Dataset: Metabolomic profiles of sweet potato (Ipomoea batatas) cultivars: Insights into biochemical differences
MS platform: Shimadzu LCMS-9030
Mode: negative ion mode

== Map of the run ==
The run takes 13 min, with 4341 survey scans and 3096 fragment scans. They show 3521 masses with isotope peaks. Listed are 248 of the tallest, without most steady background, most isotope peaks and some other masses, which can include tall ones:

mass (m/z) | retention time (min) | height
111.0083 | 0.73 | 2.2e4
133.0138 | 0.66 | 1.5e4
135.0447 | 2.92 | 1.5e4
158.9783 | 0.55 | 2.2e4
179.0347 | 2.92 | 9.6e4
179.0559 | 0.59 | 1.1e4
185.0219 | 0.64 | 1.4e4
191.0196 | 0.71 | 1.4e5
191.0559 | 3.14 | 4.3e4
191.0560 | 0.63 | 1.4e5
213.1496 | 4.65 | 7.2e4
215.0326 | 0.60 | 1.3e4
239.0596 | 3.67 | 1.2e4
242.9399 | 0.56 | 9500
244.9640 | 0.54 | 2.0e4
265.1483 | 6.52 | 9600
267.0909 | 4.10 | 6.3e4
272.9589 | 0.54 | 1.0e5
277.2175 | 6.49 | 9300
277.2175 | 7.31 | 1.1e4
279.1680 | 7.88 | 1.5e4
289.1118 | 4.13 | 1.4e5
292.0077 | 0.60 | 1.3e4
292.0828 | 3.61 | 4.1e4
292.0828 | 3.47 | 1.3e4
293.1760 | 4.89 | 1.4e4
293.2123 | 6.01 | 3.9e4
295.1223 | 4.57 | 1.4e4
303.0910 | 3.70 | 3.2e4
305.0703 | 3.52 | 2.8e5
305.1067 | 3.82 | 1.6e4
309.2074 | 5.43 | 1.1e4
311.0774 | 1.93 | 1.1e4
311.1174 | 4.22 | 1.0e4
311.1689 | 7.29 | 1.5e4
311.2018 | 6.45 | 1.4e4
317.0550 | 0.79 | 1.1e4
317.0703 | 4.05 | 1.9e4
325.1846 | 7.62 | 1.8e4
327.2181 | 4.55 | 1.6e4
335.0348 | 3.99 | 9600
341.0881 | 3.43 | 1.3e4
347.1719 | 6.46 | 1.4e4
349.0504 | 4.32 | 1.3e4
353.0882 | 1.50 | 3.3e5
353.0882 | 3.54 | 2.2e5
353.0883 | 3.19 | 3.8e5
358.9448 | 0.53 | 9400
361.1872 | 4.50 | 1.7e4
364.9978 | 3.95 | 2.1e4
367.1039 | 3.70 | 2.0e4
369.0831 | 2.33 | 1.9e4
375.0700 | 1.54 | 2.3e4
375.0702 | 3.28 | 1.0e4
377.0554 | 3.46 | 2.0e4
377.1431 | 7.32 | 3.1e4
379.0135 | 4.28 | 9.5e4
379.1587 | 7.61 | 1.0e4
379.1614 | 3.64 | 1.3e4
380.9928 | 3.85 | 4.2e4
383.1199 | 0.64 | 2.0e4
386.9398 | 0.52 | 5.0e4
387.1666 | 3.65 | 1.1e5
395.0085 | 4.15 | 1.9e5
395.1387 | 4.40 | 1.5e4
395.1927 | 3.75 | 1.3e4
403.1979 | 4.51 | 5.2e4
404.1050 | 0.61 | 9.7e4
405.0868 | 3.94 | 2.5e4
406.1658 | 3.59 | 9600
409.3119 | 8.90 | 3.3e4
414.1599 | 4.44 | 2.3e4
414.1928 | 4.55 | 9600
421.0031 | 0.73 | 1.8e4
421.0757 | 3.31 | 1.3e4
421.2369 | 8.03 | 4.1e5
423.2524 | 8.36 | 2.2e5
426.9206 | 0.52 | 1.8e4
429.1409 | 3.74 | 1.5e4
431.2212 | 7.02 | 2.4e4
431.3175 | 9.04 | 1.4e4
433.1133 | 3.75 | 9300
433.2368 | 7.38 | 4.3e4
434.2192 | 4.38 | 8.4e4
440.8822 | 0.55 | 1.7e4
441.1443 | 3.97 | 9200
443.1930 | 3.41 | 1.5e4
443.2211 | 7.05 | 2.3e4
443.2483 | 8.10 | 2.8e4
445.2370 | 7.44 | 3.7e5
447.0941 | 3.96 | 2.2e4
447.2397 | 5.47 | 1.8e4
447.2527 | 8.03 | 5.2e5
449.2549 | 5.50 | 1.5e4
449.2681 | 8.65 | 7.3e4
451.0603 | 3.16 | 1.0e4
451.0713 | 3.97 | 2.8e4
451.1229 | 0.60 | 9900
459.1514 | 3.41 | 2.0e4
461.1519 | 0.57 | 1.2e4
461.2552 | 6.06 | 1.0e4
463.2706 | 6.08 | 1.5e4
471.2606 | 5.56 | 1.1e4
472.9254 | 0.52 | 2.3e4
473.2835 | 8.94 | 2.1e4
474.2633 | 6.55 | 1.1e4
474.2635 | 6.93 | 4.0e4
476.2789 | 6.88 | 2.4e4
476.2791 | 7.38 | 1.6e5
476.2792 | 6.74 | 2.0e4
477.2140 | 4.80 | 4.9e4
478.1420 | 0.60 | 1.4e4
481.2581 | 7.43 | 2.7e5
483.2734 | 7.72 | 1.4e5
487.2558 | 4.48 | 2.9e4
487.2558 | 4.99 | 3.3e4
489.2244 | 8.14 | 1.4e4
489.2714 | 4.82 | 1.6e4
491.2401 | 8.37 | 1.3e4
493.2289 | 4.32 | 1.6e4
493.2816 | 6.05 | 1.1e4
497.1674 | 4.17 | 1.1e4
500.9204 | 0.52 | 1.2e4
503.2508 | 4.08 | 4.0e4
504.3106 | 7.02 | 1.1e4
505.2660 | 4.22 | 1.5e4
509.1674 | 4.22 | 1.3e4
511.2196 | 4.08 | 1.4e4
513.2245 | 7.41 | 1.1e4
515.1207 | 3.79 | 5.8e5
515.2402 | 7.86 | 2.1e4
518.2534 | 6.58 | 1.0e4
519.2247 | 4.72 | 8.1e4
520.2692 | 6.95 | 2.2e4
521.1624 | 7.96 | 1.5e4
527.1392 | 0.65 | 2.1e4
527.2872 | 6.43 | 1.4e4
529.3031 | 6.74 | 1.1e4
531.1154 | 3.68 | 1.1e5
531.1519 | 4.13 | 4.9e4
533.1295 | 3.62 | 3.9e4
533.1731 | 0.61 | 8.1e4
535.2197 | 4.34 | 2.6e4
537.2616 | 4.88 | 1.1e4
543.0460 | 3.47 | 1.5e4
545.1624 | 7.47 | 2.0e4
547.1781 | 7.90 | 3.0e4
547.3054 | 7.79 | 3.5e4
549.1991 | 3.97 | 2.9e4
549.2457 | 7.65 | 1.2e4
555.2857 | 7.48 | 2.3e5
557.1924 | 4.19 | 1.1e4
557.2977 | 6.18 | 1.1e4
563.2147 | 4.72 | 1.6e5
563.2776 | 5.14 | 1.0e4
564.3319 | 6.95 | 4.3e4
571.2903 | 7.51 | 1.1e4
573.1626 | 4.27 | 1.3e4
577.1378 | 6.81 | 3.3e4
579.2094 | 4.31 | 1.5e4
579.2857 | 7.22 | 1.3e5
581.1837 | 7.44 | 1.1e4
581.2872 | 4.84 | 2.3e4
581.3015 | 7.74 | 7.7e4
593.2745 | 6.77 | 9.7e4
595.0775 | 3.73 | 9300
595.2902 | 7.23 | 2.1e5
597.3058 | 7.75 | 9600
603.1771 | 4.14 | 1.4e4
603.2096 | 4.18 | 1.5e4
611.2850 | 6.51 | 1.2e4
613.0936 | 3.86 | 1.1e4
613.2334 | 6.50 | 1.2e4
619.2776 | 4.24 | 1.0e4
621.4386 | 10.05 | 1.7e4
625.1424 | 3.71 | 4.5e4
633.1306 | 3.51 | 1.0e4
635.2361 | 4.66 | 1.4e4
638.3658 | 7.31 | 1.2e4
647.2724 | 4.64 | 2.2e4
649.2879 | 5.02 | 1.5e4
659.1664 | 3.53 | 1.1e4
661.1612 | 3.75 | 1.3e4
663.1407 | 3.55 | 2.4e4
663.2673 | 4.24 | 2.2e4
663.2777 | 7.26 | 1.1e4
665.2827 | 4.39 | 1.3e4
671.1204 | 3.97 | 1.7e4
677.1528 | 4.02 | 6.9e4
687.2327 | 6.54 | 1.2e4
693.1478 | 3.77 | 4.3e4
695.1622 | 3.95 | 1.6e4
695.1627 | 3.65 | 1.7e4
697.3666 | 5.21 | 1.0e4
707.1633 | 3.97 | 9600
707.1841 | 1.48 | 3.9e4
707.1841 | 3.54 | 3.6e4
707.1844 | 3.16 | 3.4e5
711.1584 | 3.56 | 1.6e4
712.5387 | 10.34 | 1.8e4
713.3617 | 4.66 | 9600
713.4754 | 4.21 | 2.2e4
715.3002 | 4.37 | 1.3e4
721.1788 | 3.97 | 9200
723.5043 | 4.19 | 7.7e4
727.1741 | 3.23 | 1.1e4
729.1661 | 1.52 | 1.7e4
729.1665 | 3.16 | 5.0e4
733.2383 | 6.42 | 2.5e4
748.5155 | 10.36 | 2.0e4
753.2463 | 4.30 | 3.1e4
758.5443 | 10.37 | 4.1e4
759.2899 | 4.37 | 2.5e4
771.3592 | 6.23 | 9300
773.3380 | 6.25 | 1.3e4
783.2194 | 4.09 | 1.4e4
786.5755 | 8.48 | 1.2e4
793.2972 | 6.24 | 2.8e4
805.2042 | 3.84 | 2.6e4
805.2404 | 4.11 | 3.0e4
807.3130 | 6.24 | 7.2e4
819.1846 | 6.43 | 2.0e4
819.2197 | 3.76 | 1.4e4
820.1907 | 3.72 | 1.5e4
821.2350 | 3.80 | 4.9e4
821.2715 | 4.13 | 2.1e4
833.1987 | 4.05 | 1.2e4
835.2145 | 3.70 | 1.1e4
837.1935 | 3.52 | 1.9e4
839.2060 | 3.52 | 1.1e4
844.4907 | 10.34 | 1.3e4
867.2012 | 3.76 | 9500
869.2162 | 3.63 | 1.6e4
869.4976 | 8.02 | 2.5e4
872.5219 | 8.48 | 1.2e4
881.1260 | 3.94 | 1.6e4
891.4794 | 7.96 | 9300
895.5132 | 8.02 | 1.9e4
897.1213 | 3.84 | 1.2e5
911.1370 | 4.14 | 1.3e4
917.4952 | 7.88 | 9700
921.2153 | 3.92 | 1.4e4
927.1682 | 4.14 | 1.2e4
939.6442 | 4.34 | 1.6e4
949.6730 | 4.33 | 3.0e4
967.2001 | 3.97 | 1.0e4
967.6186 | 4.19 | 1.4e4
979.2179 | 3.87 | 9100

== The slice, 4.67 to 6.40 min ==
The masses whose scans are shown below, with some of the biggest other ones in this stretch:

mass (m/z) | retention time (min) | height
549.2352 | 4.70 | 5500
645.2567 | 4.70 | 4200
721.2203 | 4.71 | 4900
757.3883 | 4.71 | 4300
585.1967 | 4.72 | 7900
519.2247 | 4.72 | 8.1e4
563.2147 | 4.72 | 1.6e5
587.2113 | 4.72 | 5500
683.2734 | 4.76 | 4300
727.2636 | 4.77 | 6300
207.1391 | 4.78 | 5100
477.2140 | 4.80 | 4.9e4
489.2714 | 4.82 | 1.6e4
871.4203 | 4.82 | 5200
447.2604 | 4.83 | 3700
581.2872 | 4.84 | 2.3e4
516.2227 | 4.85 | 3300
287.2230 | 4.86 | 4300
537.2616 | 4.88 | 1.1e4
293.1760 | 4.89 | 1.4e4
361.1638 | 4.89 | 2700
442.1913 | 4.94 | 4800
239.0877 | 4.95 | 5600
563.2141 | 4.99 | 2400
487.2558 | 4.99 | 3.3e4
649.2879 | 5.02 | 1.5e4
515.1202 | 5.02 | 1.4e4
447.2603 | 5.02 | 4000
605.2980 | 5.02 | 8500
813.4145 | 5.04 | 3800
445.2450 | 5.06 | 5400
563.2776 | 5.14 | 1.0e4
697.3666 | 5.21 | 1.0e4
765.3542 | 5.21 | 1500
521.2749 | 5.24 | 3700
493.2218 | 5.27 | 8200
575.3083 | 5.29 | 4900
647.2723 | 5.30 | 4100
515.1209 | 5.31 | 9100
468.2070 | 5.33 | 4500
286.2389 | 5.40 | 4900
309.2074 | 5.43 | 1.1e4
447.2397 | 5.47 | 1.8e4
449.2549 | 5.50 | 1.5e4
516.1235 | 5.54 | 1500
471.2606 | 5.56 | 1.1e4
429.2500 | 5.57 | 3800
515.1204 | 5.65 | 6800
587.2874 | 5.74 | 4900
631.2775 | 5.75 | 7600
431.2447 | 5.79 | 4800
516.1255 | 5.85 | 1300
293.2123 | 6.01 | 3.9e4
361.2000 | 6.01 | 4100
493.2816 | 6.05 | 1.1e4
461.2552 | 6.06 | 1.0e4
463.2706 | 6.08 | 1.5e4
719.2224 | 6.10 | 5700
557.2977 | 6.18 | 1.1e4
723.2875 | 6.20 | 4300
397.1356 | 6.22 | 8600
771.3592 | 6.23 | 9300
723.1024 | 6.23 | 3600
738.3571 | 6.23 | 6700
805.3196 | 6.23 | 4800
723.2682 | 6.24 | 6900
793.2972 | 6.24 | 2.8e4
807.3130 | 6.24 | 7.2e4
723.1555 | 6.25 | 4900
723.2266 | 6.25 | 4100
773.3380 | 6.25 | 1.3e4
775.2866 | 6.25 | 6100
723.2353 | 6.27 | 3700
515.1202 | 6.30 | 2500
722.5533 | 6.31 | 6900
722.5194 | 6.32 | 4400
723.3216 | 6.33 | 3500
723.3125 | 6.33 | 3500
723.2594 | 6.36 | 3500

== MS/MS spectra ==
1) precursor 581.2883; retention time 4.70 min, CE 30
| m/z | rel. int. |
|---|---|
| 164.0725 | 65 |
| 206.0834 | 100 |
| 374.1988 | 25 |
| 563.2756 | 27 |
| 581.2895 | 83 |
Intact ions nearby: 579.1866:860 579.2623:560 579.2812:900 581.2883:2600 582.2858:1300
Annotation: Ion formula probably C30H43O11-. The selected precursor is its M+2 isotope peak.

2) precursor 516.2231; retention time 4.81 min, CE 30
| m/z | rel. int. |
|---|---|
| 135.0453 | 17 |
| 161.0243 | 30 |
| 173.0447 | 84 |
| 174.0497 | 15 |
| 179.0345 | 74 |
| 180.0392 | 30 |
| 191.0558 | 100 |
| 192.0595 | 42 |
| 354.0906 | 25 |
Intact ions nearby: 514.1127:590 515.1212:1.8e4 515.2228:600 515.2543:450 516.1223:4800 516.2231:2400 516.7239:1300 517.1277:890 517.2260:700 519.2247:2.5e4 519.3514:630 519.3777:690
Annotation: Reads as multiply charged ion. This ion alone may not settle the call. The spectrum may be mixed.

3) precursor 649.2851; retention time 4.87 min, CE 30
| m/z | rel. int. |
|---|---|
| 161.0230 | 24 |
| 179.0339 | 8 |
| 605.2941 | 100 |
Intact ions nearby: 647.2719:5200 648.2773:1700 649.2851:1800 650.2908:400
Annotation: The ion is C33H45O13-.
Peaks:
179.0339: C9H7O4-
605.2941: C32H45O11-

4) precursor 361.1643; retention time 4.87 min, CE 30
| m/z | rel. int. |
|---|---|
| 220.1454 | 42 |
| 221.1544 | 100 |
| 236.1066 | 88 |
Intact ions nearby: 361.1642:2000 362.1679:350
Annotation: Ion formula probably C18H26NaO6-. This ion alone may not settle the call.

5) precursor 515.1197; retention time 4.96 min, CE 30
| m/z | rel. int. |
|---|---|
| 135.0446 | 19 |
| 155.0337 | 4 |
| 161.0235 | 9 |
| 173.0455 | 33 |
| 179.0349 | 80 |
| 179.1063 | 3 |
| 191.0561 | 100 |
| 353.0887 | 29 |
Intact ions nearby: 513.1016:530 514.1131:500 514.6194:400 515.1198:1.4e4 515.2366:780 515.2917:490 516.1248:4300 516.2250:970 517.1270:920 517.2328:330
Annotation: [M-H]- of C25H24O12, probably 3,4-di-O-caffeoylquinic acid, O=C(C=Cc1ccc(O)c(O)c1)OC1CC(O)(C(=O)O)CC(O)C1OC(=O)C=Cc1ccc(O)c(O)c1. Likely class: Organooxygen compounds.
Peaks:
135.0446: C8H7O2- (*C=Cc1ccc(O)c(O)c1)
161.0235: C9H5O3- (*C(=O)C=Cc1ccc(O)c(O)c1)
173.0455: C7H9O5-
179.0349: C9H7O4- caffeate
191.0561: C7H11O6- quinate
353.0887: C16H17O9-
Structure candidates for C25H24O12 [M-H]-, most likely first:
3,4-di-O-caffeoylquinic acid, O=C(C=Cc1ccc(O)c(O)c1)OC1CC(O)(C(=O)O)CC(O)C1OC(=O)C=Cc1ccc(O)c(O)c1 (0.70)
Isochlorogenic acid A, O=C(C=Cc1ccc(O)c(O)c1)OC1CC(O)(C(=O)O)CC(OC(=O)C=Cc2ccc(O)c(O)c2)C1O (0.05)
other (0.25)

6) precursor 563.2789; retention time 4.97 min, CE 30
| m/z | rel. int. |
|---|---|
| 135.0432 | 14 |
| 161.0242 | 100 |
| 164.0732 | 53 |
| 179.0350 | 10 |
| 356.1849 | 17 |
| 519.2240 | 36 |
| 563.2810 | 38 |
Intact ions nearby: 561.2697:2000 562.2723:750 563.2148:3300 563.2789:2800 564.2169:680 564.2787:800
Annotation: Ion formula probably C30H41O10-. The selected precursor is its M+2 isotope peak. The spectrum may be mixed.

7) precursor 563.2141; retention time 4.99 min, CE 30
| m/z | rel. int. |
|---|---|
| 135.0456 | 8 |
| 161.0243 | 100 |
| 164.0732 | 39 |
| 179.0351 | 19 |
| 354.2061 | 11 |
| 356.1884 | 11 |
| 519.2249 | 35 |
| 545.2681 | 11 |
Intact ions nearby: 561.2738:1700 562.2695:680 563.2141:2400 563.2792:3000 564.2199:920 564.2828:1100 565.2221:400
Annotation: Likely formula C28H36O12 ([M-H]-, ion C28H35O12-). The spectrum may be mixed.
Peaks:
135.0456: C8H7O2-
161.0243: C9H5O3-
179.0351: C9H7O4-
354.2061: C19H30O6-•
519.2249: C27H35O10-

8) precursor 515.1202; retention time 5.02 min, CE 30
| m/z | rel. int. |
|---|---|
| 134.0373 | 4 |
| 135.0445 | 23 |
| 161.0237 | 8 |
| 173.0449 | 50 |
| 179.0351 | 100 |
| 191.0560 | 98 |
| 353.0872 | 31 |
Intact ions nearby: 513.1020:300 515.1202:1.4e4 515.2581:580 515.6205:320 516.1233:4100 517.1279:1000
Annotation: [M-H]- of C25H24O12, probably 3,4-di-O-caffeoylquinic acid, O=C(C=Cc1ccc(O)c(O)c1)OC1CC(O)(C(=O)O)CC(O)C1OC(=O)C=Cc1ccc(O)c(O)c1.
Peaks:
135.0445: C8H7O2- (*C=Cc1ccc(O)c(O)c1)
161.0237: C9H5O3- (*C(=O)C=Cc1ccc(O)c(O)c1)
173.0449: C7H9O5-
179.0351: C9H7O4- caffeate
191.0560: C7H11O6- quinate
353.0872: C16H17O9-
Structure candidates for C25H24O12 [M-H]-, most likely first:
3,4-di-O-caffeoylquinic acid, O=C(C=Cc1ccc(O)c(O)c1)OC1CC(O)(C(=O)O)CC(O)C1OC(=O)C=Cc1ccc(O)c(O)c1 (0.70)
Isochlorogenic acid A, O=C(C=Cc1ccc(O)c(O)c1)OC1CC(O)(C(=O)O)CC(OC(=O)C=Cc2ccc(O)c(O)c2)C1O (0.05)
other (0.25)

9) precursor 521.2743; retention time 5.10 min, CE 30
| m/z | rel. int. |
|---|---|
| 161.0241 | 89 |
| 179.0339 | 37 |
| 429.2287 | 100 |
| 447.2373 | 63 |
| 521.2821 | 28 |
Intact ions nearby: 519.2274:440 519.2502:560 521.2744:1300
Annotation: The ion is C28H41O9-. This scan alone may not settle the call.
Peaks:
161.0241: C9H5O3-
179.0339: C9H7O4-
429.2287: C25H33O6-
447.2373: C25H35O7-

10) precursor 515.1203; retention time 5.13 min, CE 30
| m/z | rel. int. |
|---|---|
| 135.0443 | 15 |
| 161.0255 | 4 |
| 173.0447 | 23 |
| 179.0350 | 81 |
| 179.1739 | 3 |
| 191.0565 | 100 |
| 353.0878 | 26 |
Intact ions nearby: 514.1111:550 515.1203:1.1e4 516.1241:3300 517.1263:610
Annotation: [M-H]- of C25H24O12, probably 3,4-di-O-caffeoylquinic acid, O=C(C=Cc1ccc(O)c(O)c1)OC1CC(O)(C(=O)O)CC(O)C1OC(=O)C=Cc1ccc(O)c(O)c1.
Peaks:
135.0443: C8H7O2- (*C=Cc1ccc(O)c(O)c1)
173.0447: C7H9O5-
179.0350: C9H7O4- caffeate
191.0565: C7H11O6- quinate
353.0878: C16H17O9-
Structure candidates for C25H24O12 [M-H]-, most likely first:
3,4-di-O-caffeoylquinic acid, O=C(C=Cc1ccc(O)c(O)c1)OC1CC(O)(C(=O)O)CC(O)C1OC(=O)C=Cc1ccc(O)c(O)c1 (0.70)
Isochlorogenic acid A, O=C(C=Cc1ccc(O)c(O)c1)OC1CC(O)(C(=O)O)CC(OC(=O)C=Cc2ccc(O)c(O)c2)C1O (0.05)
other (0.25)

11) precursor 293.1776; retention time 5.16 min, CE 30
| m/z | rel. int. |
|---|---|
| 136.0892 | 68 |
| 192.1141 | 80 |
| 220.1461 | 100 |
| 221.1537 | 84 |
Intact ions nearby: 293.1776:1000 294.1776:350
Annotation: Likely formula C17H26O4 ([M-H]-, ion C17H25O4-). This scan alone may not settle the call.
Peaks:
136.0892: C9H12O-•
220.1461: C14H20O2-•
221.1537: C14H21O2-
Structure candidates for C17H26O4 [M-H]-, most likely first:
6-Gingerol, CCCCCC(O)CC(=O)CCc1ccc(O)c(OC)c1 (0.23)
other (0.77)

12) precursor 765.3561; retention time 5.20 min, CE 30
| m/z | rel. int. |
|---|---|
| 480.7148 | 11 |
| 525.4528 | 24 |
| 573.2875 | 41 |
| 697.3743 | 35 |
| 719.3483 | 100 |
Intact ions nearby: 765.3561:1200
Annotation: Ion formula probably C35H57O18-.

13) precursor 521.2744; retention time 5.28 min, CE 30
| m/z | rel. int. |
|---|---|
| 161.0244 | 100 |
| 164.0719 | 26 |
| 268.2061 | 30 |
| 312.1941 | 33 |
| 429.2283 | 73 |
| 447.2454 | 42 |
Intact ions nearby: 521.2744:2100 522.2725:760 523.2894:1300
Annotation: Likely formula C28H42O9 ([M-H]-, ion C28H41O9-). This scan alone may not settle the call.
Peaks:
161.0244: C9H5O3-
312.1941: C17H28O5-•
429.2283: C25H33O6-

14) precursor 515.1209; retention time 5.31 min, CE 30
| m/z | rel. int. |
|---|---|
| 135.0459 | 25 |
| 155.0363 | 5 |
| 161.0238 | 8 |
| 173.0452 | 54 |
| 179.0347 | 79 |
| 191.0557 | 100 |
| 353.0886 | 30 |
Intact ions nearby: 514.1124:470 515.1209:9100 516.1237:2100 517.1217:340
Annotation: [M-H]- of C25H24O12, probably 3,4-di-O-caffeoylquinic acid, O=C(C=Cc1ccc(O)c(O)c1)OC1CC(O)(C(=O)O)CC(O)C1OC(=O)C=Cc1ccc(O)c(O)c1.
Peaks:
135.0459: C8H7O2- (*C=Cc1ccc(O)c(O)c1)
161.0238: C9H5O3- (*C(=O)C=Cc1ccc(O)c(O)c1)
173.0452: C7H9O5-
179.0347: C9H7O4- caffeate
191.0557: C7H11O6- quinate
353.0886: C16H17O9-
Structure candidates for C25H24O12 [M-H]-, most likely first:
3,4-di-O-caffeoylquinic acid, O=C(C=Cc1ccc(O)c(O)c1)OC1CC(O)(C(=O)O)CC(O)C1OC(=O)C=Cc1ccc(O)c(O)c1 (0.70)
Isochlorogenic acid A, O=C(C=Cc1ccc(O)c(O)c1)OC1CC(O)(C(=O)O)CC(OC(=O)C=Cc2ccc(O)c(O)c2)C1O (0.05)
other (0.25)

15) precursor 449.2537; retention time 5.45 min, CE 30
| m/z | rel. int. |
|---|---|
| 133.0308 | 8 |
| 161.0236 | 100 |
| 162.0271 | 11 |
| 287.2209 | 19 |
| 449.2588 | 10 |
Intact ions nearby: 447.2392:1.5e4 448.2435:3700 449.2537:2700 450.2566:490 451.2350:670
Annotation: Ion formula probably C25H37O7-. This scan alone may not settle the call.
Peaks:
161.0236: C9H5O3-
449.2588: C25H37O7- precursor

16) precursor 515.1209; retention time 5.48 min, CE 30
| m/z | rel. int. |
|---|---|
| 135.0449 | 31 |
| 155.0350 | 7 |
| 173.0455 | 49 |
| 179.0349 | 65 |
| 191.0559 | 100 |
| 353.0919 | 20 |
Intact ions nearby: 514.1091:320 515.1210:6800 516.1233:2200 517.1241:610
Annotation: [M-H]- of C25H24O12, probably 3,4-di-O-caffeoylquinic acid, O=C(C=Cc1ccc(O)c(O)c1)OC1CC(O)(C(=O)O)CC(O)C1OC(=O)C=Cc1ccc(O)c(O)c1.
Peaks:
135.0449: C8H7O2- (*C=Cc1ccc(O)c(O)c1)
155.0350: C7H7O4-
173.0455: C7H9O5-
179.0349: C9H7O4- caffeate
191.0559: C7H11O6- quinate
Structure candidates for C25H24O12 [M-H]-, most likely first:
3,4-di-O-caffeoylquinic acid, O=C(C=Cc1ccc(O)c(O)c1)OC1CC(O)(C(=O)O)CC(O)C1OC(=O)C=Cc1ccc(O)c(O)c1 (0.70)
Isochlorogenic acid A, O=C(C=Cc1ccc(O)c(O)c1)OC1CC(O)(C(=O)O)CC(OC(=O)C=Cc2ccc(O)c(O)c2)C1O (0.05)
other (0.25)

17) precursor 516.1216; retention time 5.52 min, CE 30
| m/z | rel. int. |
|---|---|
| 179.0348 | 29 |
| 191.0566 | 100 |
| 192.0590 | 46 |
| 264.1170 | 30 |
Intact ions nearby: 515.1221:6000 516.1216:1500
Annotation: [M-H]- of C25H24O12; best candidate, uncertain: 3,4-di-O-caffeoylquinic acid, O=C(C=Cc1ccc(O)c(O)c1)OC1CC(O)(C(=O)O)CC(O)C1OC(=O)C=Cc1ccc(O)c(O)c1. The selected precursor is its M+1 isotope peak.

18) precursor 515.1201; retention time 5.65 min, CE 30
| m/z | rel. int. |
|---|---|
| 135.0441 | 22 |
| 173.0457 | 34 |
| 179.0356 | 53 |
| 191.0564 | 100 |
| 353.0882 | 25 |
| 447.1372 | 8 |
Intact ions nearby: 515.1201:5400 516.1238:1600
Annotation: [M-H]- of C25H24O12, probably 3,4-di-O-caffeoylquinic acid, O=C(C=Cc1ccc(O)c(O)c1)OC1CC(O)(C(=O)O)CC(O)C1OC(=O)C=Cc1ccc(O)c(O)c1.
Peaks:
135.0441: C8H7O2- (*C=Cc1ccc(O)c(O)c1)
173.0457: C7H9O5-
179.0356: C9H7O4- caffeate
191.0564: C7H11O6- quinate
353.0882: C16H17O9-
Structure candidates for C25H24O12 [M-H]-, most likely first:
3,4-di-O-caffeoylquinic acid, O=C(C=Cc1ccc(O)c(O)c1)OC1CC(O)(C(=O)O)CC(O)C1OC(=O)C=Cc1ccc(O)c(O)c1 (0.70)
Isochlorogenic acid A, O=C(C=Cc1ccc(O)c(O)c1)OC1CC(O)(C(=O)O)CC(OC(=O)C=Cc2ccc(O)c(O)c2)C1O (0.05)
other (0.25)

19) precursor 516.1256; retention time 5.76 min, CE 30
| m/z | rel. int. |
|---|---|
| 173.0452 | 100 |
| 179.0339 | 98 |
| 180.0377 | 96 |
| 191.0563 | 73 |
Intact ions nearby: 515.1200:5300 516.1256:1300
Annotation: [M-H]- of C25H24O12; best candidate, uncertain: 3,4-di-O-caffeoylquinic acid, O=C(C=Cc1ccc(O)c(O)c1)OC1CC(O)(C(=O)O)CC(O)C1OC(=O)C=Cc1ccc(O)c(O)c1. The selected precursor is its M+1 isotope peak.

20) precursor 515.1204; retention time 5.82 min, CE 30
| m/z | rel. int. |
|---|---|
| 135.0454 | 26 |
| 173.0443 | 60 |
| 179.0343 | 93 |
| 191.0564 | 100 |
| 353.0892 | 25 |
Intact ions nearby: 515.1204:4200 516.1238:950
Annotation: [M-H]- of C25H24O12, probably 3,4-di-O-caffeoylquinic acid, O=C(C=Cc1ccc(O)c(O)c1)OC1CC(O)(C(=O)O)CC(O)C1OC(=O)C=Cc1ccc(O)c(O)c1.
Peaks:
135.0454: C8H7O2- (*C=Cc1ccc(O)c(O)c1)
179.0343: C9H7O4- caffeate
191.0564: C7H11O6- quinate
Structure candidates for C25H24O12 [M-H]-, most likely first:
3,4-di-O-caffeoylquinic acid, O=C(C=Cc1ccc(O)c(O)c1)OC1CC(O)(C(=O)O)CC(O)C1OC(=O)C=Cc1ccc(O)c(O)c1 (0.70)
Isochlorogenic acid A, O=C(C=Cc1ccc(O)c(O)c1)OC1CC(O)(C(=O)O)CC(OC(=O)C=Cc2ccc(O)c(O)c2)C1O (0.05)
other (0.25)

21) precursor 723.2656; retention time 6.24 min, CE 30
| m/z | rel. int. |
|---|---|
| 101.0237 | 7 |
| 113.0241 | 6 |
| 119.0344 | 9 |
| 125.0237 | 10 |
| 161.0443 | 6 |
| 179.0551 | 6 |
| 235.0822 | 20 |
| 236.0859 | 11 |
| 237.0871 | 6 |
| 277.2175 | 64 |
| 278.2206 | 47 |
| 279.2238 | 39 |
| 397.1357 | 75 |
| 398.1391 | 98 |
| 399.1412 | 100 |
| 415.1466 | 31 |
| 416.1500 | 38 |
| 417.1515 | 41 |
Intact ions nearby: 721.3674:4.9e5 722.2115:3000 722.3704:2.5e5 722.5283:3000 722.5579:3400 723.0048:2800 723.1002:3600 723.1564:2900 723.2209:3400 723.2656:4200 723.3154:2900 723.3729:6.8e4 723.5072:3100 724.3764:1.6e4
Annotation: Small ions: 113.0241 C5H5O3-, 101.0237 C4H5O3-. No formula scored well. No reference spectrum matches. The spectrum may be mixed.

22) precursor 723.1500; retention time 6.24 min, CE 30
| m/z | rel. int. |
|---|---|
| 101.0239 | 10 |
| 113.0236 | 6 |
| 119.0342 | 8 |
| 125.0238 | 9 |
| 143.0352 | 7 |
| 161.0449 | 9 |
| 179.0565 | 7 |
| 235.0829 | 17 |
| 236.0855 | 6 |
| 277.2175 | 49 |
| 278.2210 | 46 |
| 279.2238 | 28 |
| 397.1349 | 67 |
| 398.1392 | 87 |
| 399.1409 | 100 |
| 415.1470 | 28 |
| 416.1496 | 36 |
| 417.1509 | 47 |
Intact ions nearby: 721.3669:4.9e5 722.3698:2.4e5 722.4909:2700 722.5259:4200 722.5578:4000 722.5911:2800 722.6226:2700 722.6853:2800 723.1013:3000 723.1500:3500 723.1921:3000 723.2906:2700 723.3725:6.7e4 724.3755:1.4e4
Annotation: Small ions: 113.0236 C5H5O3-, 101.0239 C4H5O3-. No formula scored well. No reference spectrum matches. The spectrum may be mixed.

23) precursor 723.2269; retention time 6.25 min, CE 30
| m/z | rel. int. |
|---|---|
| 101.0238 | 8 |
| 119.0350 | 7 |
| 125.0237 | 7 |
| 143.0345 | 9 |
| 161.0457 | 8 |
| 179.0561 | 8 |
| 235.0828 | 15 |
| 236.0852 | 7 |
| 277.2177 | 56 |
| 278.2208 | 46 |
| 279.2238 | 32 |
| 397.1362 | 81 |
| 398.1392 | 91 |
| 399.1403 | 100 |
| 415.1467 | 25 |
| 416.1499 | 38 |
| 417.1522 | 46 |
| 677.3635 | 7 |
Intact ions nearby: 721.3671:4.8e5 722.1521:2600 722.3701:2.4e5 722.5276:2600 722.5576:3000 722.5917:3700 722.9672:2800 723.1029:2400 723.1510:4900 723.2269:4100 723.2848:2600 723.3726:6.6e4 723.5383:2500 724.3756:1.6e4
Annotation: Small ions: 119.0350 C4H7O4-, 101.0238 C4H5O3-. No formula scored well. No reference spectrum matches. The spectrum may be mixed.

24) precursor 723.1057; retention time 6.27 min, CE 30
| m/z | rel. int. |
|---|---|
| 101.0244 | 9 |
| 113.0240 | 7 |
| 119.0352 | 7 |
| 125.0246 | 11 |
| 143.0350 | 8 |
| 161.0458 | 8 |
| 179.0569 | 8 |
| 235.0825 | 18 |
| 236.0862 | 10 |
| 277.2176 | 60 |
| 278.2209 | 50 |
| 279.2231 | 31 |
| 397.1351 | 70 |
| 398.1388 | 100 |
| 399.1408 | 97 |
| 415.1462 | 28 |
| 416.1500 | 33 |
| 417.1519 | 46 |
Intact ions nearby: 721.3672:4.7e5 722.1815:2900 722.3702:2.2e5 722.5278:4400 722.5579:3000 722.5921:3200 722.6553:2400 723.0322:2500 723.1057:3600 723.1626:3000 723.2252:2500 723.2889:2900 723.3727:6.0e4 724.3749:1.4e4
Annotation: Small ions: 143.0350 C6H7O4-, 125.0246 C6H5O3-, 113.0240 C5H5O3-, 101.0244 C4H5O3-. No formula scored well. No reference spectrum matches. The spectrum may be mixed.

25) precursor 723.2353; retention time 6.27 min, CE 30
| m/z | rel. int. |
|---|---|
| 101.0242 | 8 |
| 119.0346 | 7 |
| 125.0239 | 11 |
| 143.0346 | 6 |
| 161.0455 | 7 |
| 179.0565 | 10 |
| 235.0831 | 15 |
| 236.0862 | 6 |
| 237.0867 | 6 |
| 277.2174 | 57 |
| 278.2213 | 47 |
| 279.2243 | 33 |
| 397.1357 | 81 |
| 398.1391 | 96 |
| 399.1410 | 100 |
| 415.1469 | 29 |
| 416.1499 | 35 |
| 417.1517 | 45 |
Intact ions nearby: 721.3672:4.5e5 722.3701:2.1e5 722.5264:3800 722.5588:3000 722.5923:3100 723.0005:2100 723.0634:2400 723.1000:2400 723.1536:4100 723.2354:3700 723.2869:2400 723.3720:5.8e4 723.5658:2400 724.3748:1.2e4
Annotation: Small ions: 161.0455 C6H9O5-, 101.0242 C4H5O3-. No formula scored well. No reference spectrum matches. The spectrum may be mixed.

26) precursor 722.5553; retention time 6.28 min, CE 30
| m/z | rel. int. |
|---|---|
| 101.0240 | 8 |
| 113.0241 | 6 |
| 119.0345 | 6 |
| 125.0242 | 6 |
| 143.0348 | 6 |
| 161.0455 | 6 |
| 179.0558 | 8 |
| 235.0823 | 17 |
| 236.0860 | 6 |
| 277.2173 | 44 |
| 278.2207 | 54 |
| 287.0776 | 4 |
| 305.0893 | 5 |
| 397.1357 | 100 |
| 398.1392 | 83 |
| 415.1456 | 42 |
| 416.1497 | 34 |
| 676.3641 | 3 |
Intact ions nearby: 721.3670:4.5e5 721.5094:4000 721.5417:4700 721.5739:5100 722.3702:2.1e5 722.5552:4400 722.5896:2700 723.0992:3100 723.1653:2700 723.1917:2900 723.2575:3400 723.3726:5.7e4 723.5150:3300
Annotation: Small ions: 161.0455 C6H9O5-, 125.0242 C6H5O3-, 113.0241 C5H5O3-, 101.0240 C4H5O3-. No formula scored well. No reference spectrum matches. The spectrum may be mixed.

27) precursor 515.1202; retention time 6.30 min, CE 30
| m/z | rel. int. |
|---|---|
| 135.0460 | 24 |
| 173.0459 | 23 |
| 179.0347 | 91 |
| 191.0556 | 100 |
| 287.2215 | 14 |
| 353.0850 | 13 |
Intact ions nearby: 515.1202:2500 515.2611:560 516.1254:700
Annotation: [M-H]- of C25H24O12; best candidate, uncertain: 3,4-di-O-caffeoylquinic acid, O=C(C=Cc1ccc(O)c(O)c1)OC1CC(O)(C(=O)O)CC(O)C1OC(=O)C=Cc1ccc(O)c(O)c1. Likely class: Organooxygen compounds.
Peaks:
135.0460: C8H7O2-
173.0459: C7H9O5-
179.0347: C9H7O4-
191.0556: C7H11O6-
Structure candidates for C25H24O12 [M-H]-, most likely first:
3,4-di-O-caffeoylquinic acid, O=C(C=Cc1ccc(O)c(O)c1)OC1CC(O)(C(=O)O)CC(O)C1OC(=O)C=Cc1ccc(O)c(O)c1 (0.70)
Isochlorogenic acid A, O=C(C=Cc1ccc(O)c(O)c1)OC1CC(O)(C(=O)O)CC(OC(=O)C=Cc2ccc(O)c(O)c2)C1O (0.05)
other (0.25)

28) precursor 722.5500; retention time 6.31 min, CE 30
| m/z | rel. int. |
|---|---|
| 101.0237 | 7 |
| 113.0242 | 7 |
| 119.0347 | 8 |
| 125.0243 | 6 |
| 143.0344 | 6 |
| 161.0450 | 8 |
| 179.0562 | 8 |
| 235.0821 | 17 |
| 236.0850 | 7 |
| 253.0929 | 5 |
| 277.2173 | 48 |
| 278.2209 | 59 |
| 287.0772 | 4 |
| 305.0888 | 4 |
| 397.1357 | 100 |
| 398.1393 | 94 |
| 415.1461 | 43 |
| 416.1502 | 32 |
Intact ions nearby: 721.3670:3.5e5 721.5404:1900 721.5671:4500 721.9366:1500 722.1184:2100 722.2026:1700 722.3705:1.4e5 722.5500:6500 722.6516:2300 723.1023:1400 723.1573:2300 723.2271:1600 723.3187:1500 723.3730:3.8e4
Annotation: Small ions: 125.0243 C6H5O3-, 113.0242 C5H5O3-, 101.0237 C4H5O3-. No formula scored well. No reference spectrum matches. The spectrum may be mixed.

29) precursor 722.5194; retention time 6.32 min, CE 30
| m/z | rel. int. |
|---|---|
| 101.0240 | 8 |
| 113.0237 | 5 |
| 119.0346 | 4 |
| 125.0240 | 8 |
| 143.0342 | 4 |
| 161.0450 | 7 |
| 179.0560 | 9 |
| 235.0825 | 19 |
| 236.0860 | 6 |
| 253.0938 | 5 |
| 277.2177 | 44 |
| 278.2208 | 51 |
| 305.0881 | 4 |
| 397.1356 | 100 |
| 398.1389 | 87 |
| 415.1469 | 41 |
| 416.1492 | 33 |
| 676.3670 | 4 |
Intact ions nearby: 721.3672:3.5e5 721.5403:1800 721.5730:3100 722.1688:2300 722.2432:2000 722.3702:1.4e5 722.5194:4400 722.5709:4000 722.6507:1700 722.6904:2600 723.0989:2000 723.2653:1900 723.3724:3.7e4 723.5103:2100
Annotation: Small ions: 113.0237 C5H5O3-, 101.0240 C4H5O3-. No formula scored well. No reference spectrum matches. The spectrum may be mixed.

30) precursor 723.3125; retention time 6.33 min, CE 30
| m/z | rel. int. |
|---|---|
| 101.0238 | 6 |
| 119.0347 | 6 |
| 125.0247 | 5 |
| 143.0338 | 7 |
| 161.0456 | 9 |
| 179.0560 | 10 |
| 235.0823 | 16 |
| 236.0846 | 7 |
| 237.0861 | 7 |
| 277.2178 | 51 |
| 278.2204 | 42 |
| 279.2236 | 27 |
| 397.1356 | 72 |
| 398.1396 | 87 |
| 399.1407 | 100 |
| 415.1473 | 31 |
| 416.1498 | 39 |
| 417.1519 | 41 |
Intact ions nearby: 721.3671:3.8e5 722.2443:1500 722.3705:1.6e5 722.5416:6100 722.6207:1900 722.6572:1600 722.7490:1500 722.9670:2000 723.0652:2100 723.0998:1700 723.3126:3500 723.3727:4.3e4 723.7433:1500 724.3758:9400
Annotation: Small ions: 161.0456 C6H9O5-, 125.0247 C6H5O3-, 101.0238 C4H5O3-. No formula scored well. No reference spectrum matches. The spectrum may be mixed.

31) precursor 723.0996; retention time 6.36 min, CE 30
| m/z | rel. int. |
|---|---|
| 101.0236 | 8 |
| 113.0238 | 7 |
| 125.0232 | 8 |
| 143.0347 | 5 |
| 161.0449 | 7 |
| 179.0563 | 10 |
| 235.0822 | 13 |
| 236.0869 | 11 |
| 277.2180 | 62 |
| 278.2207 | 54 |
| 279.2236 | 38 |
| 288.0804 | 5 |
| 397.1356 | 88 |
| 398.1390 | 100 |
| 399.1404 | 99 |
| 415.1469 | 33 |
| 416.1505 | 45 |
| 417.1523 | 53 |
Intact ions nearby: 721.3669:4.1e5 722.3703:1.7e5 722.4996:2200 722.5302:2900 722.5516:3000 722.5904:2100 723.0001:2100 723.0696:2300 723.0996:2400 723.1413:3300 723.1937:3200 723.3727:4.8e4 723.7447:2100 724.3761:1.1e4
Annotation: Small ions: 113.0238 C5H5O3-, 101.0236 C4H5O3-. No formula scored well. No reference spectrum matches. The spectrum may be mixed.

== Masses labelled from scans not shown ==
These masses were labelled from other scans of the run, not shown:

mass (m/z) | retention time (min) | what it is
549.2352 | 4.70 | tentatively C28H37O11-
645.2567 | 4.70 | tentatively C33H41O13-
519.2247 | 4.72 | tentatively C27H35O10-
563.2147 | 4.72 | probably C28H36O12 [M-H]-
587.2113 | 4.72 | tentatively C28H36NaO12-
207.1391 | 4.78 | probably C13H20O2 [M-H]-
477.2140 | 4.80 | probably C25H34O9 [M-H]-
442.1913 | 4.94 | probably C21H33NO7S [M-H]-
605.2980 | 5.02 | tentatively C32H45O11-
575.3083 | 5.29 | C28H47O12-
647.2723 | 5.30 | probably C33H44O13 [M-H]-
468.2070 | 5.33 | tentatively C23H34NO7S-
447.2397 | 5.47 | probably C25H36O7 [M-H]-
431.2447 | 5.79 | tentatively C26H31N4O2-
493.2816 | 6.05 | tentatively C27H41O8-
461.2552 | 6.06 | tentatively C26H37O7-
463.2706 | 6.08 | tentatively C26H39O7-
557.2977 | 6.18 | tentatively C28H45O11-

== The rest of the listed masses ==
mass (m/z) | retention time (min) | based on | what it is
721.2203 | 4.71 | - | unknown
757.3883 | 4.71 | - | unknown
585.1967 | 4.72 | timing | probably [M+Na-2H]- of the molecule that gives 563.2147 (C28H36O12)
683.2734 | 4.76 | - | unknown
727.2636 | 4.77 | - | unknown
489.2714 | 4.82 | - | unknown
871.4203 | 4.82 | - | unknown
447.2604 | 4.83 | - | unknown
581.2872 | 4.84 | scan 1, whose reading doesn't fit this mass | unknown
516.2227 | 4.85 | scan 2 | probably a multiply charged ion
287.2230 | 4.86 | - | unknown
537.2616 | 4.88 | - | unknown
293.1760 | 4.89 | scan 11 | probably C17H26O4 [M-H]-
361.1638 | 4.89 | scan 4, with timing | probably [M-H+HCOONa]- of the molecule that gives 293.1760 (C17H26O4)
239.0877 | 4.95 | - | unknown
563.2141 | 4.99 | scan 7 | probably C28H36O12 [M-H]- (the spectrum may be mixed)
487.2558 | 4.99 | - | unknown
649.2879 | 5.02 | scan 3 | C33H45O13-
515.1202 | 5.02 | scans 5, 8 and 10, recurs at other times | likely 3,4-di-O-caffeoylquinic acid, C25H24O12 [M-H]- (perhaps background, or a peak's tail)
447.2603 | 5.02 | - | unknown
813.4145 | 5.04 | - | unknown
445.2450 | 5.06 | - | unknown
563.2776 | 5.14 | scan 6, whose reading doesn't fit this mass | unknown
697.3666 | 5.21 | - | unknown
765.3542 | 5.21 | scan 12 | tentatively C35H57O18-
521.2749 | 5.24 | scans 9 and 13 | probably C28H42O9 [M-H]-
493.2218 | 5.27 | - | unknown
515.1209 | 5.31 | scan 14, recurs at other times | likely 3,4-di-O-caffeoylquinic acid, C25H24O12 [M-H]- (perhaps background, or a peak's tail)
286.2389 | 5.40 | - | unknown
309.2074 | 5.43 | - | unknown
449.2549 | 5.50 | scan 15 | tentatively C25H37O7-
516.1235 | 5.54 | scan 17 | perhaps an isotope peak of C25H23O12-
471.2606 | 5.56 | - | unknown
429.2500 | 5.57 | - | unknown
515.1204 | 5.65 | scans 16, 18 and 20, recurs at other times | likely 3,4-di-O-caffeoylquinic acid, C25H24O12 [M-H]- (perhaps background, or a peak's tail)
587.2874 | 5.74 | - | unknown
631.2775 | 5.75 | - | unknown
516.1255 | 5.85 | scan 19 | perhaps an isotope peak of C25H23O12-
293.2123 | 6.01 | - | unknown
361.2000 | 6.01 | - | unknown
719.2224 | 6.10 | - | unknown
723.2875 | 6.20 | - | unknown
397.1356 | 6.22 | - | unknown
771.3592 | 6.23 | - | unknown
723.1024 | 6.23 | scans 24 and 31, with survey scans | probably an isotope peak of 722.0922
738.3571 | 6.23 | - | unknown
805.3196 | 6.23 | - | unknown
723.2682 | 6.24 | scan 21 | unknown
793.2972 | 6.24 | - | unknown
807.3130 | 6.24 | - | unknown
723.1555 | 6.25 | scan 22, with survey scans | probably an isotope peak of 722.8131
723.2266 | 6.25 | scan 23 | unknown
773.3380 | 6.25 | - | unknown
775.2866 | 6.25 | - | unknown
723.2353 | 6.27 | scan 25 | unknown
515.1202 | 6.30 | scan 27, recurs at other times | tentatively 3,4-di-O-caffeoylquinic acid, C25H24O12 [M-H]- (perhaps background, or a peak's tail)
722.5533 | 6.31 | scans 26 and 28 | unknown
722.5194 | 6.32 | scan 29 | unknown
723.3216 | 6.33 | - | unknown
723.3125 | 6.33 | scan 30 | unknown
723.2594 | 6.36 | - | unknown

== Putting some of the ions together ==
- At 4.72 min, 2 masses probably come from one molecule, C28H36O12: 563.2147 [M-H]- and 585.1967 [M+Na-2H]-.
- At 4.89 min, 2 masses probably come from one molecule, C17H26O4: 293.1760 [M-H]- and 361.1638 [M-H+HCOONa]-.